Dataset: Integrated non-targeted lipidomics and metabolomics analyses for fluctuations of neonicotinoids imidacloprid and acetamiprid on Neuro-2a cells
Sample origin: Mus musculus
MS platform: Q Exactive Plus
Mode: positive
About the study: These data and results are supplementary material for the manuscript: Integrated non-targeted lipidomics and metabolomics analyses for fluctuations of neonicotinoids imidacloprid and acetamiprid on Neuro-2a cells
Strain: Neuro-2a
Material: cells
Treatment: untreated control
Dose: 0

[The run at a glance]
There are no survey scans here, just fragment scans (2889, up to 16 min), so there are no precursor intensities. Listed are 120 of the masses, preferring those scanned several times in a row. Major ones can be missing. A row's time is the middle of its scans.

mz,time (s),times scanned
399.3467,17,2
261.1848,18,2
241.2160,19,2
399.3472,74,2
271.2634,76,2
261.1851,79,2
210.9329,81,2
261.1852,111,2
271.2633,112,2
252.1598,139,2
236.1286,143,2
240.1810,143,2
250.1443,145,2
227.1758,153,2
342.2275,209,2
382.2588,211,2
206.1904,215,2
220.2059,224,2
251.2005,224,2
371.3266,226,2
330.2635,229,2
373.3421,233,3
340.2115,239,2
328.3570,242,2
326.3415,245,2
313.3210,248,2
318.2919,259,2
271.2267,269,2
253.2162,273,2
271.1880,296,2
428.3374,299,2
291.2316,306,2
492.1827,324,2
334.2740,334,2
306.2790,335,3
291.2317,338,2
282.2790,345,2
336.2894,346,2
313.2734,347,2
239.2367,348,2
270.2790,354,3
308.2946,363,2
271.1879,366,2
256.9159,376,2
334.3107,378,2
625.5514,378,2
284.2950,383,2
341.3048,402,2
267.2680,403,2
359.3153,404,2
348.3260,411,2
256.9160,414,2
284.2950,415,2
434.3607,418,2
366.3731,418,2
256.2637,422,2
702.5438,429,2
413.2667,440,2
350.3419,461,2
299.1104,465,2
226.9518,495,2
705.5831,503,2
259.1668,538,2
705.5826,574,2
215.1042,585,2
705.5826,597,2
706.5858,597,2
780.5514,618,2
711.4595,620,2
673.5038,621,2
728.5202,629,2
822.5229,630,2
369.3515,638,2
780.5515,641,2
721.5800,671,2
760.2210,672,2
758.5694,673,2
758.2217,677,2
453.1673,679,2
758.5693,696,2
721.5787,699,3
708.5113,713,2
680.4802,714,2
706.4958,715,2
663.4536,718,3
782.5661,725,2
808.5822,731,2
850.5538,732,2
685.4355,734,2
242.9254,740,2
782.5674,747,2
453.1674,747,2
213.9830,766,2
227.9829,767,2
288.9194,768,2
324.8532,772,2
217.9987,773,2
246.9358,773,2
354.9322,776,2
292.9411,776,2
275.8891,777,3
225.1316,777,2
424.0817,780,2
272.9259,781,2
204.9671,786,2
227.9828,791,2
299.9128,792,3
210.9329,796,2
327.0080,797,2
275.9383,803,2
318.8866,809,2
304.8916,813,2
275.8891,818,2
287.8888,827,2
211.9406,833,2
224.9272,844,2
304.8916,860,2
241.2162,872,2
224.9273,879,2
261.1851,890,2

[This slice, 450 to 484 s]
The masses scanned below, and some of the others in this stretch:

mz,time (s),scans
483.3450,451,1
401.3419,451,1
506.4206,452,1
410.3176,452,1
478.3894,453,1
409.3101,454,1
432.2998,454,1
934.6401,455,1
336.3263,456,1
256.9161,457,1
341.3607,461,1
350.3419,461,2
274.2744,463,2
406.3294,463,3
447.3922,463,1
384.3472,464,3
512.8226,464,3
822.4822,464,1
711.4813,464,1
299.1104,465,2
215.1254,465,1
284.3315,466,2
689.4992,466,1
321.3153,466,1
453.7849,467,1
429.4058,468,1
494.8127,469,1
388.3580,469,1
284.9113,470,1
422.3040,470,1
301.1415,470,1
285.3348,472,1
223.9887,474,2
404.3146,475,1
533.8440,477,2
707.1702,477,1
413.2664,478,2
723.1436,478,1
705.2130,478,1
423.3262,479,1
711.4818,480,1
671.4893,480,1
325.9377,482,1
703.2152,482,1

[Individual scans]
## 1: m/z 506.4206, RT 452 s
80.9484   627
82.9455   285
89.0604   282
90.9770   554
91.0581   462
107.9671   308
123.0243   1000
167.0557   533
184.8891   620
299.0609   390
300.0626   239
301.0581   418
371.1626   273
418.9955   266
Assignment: Ion formula probably C31H56NO4+. Much of the strong signal is not assigned to this ion.

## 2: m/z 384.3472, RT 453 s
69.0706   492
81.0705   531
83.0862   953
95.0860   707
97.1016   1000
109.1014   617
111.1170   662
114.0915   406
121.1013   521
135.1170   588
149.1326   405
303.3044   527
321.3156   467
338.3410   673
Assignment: C23H46NO3+; most likely C23H45NO3 as [M+H]+. No structure assigned.
Annotated peaks: 69.0706 C5H9+; 81.0705 C6H9+; 83.0862 C6H11+; 95.0860 C7H11+; 97.1016 C7H13+; 109.1014 C8H13+; 111.1170 C8H15+; 114.0915 C6H12NO+; 121.1013 C9H13+; 135.1170 C10H15+; 149.1326 C11H17+; 303.3044 C22H39+; 321.3156 C22H41O+
Ranked candidates for C23H45NO3 [M+H]+: 23-amino-23-oxotricosanoic acid, NC(=O)CCCCCCCCCCCCCCCCCCCCCC(=O)O, p=0.14; something else, p=0.86

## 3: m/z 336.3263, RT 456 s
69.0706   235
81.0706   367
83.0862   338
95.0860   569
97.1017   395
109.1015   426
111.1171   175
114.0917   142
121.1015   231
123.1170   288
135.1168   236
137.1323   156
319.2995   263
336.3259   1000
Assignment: C22H42NO+; most likely C22H41NO as [M+H]+. No structure assigned.
Annotated peaks: 69.0706 C5H9+; 81.0706 C6H9+; 83.0862 C6H11+; 95.0860 C7H11+; 97.1017 C7H13+; 109.1015 C8H13+; 111.1171 C8H15+; 114.0917 C6H12NO+; 121.1015 C9H13+; 123.1170 C9H15+; 135.1168 C10H15+; 137.1323 C10H17+; 319.2995 C22H39O+; 336.3259 C22H42NO+ (precursor)

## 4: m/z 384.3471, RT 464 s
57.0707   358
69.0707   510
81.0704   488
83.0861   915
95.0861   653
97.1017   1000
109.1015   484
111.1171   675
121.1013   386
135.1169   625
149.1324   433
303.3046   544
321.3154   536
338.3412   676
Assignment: C23H46NO3+; most likely C23H45NO3 as [M+H]+. No structure assigned.
Annotated peaks: 57.0707 C4H9+; 69.0707 C5H9+; 81.0704 C6H9+; 83.0861 C6H11+; 95.0861 C7H11+; 97.1017 C7H13+; 109.1015 C8H13+; 111.1171 C8H15+; 121.1013 C9H13+; 135.1169 C10H15+; 149.1324 C11H17+; 303.3046 C22H39+; 321.3154 C22H41O+
Ranked candidates for C23H45NO3 [M+H]+: 23-amino-23-oxotricosanoic acid, NC(=O)CCCCCCCCCCCCCCCCCCCCCC(=O)O, p=0.14; something else, p=0.86

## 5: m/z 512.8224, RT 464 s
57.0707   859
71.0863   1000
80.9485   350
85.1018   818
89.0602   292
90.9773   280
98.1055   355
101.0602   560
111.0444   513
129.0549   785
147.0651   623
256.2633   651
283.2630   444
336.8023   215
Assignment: Small ions: 129.0549 C6H9O3+, 111.0444 C6H7O2+, 101.0602 C5H9O2+, 89.0602 C4H9O2+, 85.1018 C6H13+, 71.0863 C5H11+.

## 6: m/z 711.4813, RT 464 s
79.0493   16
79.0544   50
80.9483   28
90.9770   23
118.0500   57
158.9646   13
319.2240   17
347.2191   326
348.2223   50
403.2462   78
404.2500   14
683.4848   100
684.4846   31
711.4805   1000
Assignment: Ion formula probably C41H68NaO8+.
Annotated peaks: 79.0544 C6H7+; 319.2240 C18H32NaO3+; 347.2191 C19H32NaO4+; 403.2462 C22H36NaO5+; 683.4848 C40H68NaO7+; 711.4805 C41H68NaO8+ (precursor)

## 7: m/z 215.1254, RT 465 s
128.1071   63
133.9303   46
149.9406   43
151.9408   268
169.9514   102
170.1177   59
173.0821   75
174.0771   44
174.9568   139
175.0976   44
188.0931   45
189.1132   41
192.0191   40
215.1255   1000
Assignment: Unassigned.

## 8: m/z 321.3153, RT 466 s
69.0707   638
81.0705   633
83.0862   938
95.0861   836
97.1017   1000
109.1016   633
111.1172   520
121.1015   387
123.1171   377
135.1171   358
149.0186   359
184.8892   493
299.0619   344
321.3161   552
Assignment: C22H41O+; most likely C22H42O2 as [M+H-H2O]+. No structure assigned. Likely class: Fatty Acyls.
Annotated peaks: 69.0707 C5H9+; 81.0705 C6H9+; 83.0862 C6H11+; 95.0861 C7H11+; 97.1017 C7H13+; 109.1016 C8H13+; 111.1172 C8H15+; 121.1015 C9H13+; 123.1171 C9H15+; 135.1171 C10H15+; 321.3161 C22H41O+ (precursor)

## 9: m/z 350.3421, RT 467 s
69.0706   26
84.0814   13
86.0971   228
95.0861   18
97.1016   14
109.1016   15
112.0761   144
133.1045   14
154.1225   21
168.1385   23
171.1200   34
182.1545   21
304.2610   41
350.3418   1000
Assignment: Probably FA 18:1 amide of piperidine, C23H43NO, as [M+H]+.
Annotated peaks: 69.0706 C5H9+; 84.0814 C5H10N+; 86.0971 C5H12N+; 95.0861 C7H11+; 97.1016 C7H13+; 109.1016 C8H13+; 112.0761 C6H10NO+; 154.1225 C9H16NO+; 168.1385 C10H18NO+; 182.1545 C11H20NO+; 350.3418 C23H44NO+ (precursor)

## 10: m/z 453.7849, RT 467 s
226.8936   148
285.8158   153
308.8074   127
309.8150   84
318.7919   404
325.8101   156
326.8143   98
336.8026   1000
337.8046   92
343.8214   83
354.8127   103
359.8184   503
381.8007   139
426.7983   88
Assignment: Likely inorganic or metal-containing ion.

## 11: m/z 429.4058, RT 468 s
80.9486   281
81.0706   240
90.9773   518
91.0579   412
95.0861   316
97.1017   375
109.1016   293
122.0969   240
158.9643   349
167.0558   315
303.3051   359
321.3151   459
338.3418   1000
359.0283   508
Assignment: Ion formula probably C25H53N2O3+. This scan alone may not settle the call.
Annotated peaks: 81.0706 C6H9+; 95.0861 C7H11+; 97.1017 C7H13+; 109.1016 C8H13+; 122.0969 C8H12N+; 303.3051 C22H39+; 321.3151 C22H41O+; 338.3418 C22H44NO+

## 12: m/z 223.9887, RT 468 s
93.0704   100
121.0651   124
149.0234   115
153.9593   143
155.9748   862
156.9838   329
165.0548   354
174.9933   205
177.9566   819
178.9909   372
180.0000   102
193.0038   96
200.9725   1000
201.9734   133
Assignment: Likely inorganic or metal-containing ion.

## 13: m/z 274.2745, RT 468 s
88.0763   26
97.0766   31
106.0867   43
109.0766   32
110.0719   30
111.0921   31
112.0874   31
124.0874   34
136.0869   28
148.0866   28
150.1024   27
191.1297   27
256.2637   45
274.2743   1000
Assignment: Ion formula probably C16H36NO2+.

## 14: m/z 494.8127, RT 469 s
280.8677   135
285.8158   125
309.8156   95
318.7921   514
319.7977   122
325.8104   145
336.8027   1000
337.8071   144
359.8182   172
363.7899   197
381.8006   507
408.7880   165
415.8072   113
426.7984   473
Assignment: Likely inorganic or metal-containing ion.

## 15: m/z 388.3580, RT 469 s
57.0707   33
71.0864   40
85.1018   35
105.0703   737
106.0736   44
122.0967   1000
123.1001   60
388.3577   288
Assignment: [M+H]+ of C26H45NO; a weak lead is N-(2-phenylethyl)octadecanamide, CCCCCCCCCCCCCCCCCC(=O)NCCc1ccccc1 or something close to it. This structure is predicted, not taken from a compound database. Likely class: Fatty Acyls.
Annotated peaks: 105.0703 C8H9+; 122.0967 C8H12N+; 388.3577 C26H46NO+ (precursor)

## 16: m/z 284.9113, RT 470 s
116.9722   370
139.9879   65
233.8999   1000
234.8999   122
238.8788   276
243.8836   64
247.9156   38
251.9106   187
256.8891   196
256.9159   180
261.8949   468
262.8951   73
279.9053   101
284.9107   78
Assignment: Likely inorganic or metal-containing ion.

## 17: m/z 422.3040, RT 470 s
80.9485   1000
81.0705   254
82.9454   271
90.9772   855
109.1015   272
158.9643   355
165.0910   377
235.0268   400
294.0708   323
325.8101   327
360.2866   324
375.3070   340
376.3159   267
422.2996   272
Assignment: Small ions: 109.1015 C8H13+, 81.0705 C6H9+.

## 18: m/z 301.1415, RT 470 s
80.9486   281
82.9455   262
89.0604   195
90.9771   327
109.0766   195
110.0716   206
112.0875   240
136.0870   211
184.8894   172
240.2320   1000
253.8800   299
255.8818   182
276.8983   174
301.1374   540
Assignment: Composition C16H22NaO4+; not identified further. May be an in-source fragment.

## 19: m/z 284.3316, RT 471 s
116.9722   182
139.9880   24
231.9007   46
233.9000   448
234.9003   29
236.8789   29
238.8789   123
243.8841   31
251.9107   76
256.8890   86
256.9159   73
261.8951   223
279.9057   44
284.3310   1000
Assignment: Likely inorganic or metal-containing ion.

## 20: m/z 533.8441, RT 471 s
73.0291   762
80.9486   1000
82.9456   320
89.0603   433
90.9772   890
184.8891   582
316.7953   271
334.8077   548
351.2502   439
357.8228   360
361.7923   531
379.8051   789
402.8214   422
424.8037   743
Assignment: Likely inorganic or metal-containing ion.

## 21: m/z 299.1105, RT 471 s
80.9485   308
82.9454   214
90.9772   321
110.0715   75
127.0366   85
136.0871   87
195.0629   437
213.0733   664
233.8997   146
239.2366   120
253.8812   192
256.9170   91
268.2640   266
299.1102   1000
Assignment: Ion formula probably C12H20NaO7+. This scan alone may not settle the call.

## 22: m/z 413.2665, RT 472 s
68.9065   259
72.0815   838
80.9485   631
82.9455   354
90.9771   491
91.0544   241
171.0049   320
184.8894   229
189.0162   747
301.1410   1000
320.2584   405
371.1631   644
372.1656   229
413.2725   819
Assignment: Small ions: 91.0544 C7H7+, 72.0815 C4H10N+.

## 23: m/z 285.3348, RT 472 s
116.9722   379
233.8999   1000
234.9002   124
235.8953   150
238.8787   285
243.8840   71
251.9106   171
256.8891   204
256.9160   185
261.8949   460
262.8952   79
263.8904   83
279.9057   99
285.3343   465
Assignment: Likely inorganic or metal-containing ion.

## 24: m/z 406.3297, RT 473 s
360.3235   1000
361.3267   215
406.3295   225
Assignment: Ion formula probably C23H45NNaO3+.
Annotated peaks: 360.3235 C22H43NNaO+; 406.3295 C23H45NNaO3+ (precursor)
Ranked candidates for C23H45NO3 [M+Na]+: Serinolamide A, CCCCCCCCCCCCCC=CCCC(=O)N(C)C(CO)COC, p=0.26; something else, p=0.74

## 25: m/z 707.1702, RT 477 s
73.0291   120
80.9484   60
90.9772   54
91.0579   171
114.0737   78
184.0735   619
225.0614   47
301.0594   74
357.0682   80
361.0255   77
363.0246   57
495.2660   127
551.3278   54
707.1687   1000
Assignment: Small ions: 73.0291 C3H5O2+.

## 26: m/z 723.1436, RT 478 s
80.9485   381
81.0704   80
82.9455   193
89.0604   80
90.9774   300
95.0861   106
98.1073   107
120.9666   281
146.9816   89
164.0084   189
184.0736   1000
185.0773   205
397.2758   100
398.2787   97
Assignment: Small ions: 95.0861 C7H11+, 89.0604 C4H9O2+, 81.0704 C6H9+.

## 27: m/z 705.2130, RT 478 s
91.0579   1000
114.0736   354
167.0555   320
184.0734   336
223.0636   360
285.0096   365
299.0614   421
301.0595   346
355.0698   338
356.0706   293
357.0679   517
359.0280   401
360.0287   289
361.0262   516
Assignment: No annotation.

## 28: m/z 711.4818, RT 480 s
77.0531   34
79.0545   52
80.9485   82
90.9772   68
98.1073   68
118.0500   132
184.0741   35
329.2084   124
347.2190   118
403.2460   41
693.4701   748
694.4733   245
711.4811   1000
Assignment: Small ions: 118.0500 C4H8NO3+, 79.0545 C6H7+.

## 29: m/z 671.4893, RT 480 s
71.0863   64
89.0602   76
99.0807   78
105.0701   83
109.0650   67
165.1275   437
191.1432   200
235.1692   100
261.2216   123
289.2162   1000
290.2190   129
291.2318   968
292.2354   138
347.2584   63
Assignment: C41H67O7+; most likely C41H66O7 as [M+H]+. No structure assigned. Likely class: Fatty Acyls.
Annotated peaks: 71.0863 C5H11+; 99.0807 C6H11O+; 105.0701 C8H9+; 109.0650 C7H9O+; 165.1275 C11H17O+; 191.1432 C13H19O+; 235.1692 C15H23O2+; 261.2216 C18H29O+; 289.2162 C19H29O2+; 291.2318 C19H31O2+; 347.2584 C22H35O3+

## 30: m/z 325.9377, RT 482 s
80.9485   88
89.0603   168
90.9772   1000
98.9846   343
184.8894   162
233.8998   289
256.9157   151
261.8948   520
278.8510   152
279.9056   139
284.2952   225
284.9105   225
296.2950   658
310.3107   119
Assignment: Likely inorganic or metal-containing ion.

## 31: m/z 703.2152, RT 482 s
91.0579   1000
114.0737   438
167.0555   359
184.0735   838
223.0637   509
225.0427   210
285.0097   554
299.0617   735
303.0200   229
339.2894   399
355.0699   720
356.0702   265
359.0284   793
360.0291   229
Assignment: Likely siloxane background ion.

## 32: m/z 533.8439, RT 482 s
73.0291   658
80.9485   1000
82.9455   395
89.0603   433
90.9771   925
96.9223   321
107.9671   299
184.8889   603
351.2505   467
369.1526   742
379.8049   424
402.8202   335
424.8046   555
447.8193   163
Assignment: Likely inorganic or metal-containing ion.

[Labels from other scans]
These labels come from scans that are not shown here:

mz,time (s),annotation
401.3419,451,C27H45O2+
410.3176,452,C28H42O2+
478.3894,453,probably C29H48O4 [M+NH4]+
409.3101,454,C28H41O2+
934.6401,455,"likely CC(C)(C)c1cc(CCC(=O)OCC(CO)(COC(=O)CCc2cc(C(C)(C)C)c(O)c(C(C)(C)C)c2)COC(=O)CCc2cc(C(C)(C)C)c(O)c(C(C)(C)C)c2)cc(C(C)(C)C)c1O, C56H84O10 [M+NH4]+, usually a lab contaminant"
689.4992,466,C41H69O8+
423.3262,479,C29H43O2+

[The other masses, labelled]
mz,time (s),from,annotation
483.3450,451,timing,probably [M+Na]+ of the molecule that gives 478.3894 (C29H48O4)
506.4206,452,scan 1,tentatively C31H56NO4+ (the spectrum may be mixed)
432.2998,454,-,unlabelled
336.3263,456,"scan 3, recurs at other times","probably C22H41NO [M+H]+ (perhaps background, or a peak's tail)"
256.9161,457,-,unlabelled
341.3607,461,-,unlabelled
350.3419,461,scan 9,"likely FA 18:1 amide of piperidine, C23H43NO [M+H]+"
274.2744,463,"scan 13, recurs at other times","tentatively C16H36NO2+ (perhaps background, or a peak's tail)"
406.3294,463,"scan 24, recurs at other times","tentatively C23H45NNaO3+ (perhaps background, or a peak's tail)"
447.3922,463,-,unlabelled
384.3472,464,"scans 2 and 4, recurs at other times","probably C23H45NO3 [M+H]+ (perhaps background, or a peak's tail)"
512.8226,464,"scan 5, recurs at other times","unlabelled (perhaps background, or a peak's tail)"
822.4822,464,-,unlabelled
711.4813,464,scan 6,tentatively C41H68NaO8+
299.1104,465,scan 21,tentatively C12H20NaO7+
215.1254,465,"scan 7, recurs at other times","unlabelled (perhaps background, or a peak's tail)"
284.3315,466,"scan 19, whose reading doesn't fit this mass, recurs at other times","unlabelled (perhaps background, or a peak's tail)"
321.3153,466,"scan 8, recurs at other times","probably C22H42O2 [M+H-H2O]+ (perhaps background, or a peak's tail)"
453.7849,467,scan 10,probably an inorganic or metal-containing ion
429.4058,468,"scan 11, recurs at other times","tentatively C25H53N2O3+ (perhaps background, or a peak's tail)"
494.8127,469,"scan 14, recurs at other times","probably an inorganic or metal-containing ion (perhaps background, or a peak's tail)"
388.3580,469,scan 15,"tentatively N-(2-phenylethyl)octadecanamide or an isomer, C26H45NO [M+H]+"
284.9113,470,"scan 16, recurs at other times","probably an inorganic or metal-containing ion (perhaps background, or a peak's tail)"
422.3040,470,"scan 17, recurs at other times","unlabelled (perhaps background, or a peak's tail)"
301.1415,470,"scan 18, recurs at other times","probably C16H22NaO4+ (perhaps background, or a peak's tail)"
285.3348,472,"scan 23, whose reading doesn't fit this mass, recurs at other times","unlabelled (perhaps background, or a peak's tail)"
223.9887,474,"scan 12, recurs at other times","probably an inorganic or metal-containing ion (perhaps background, or a peak's tail)"
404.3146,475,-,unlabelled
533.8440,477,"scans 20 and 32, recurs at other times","probably an inorganic or metal-containing ion (perhaps background, or a peak's tail)"
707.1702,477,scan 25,unlabelled
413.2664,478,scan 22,unlabelled
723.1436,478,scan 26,unlabelled
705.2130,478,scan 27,unlabelled
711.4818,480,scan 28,unlabelled
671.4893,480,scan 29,probably C41H66O7 [M+H]+
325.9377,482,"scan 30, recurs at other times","probably an inorganic or metal-containing ion (perhaps background, or a peak's tail)"
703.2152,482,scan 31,probably a siloxane background ion

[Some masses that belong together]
- At 453 s, 2 masses probably come from one molecule, C29H48O4: 478.3894 [M+NH4]+ and 483.3450 [M+Na]+.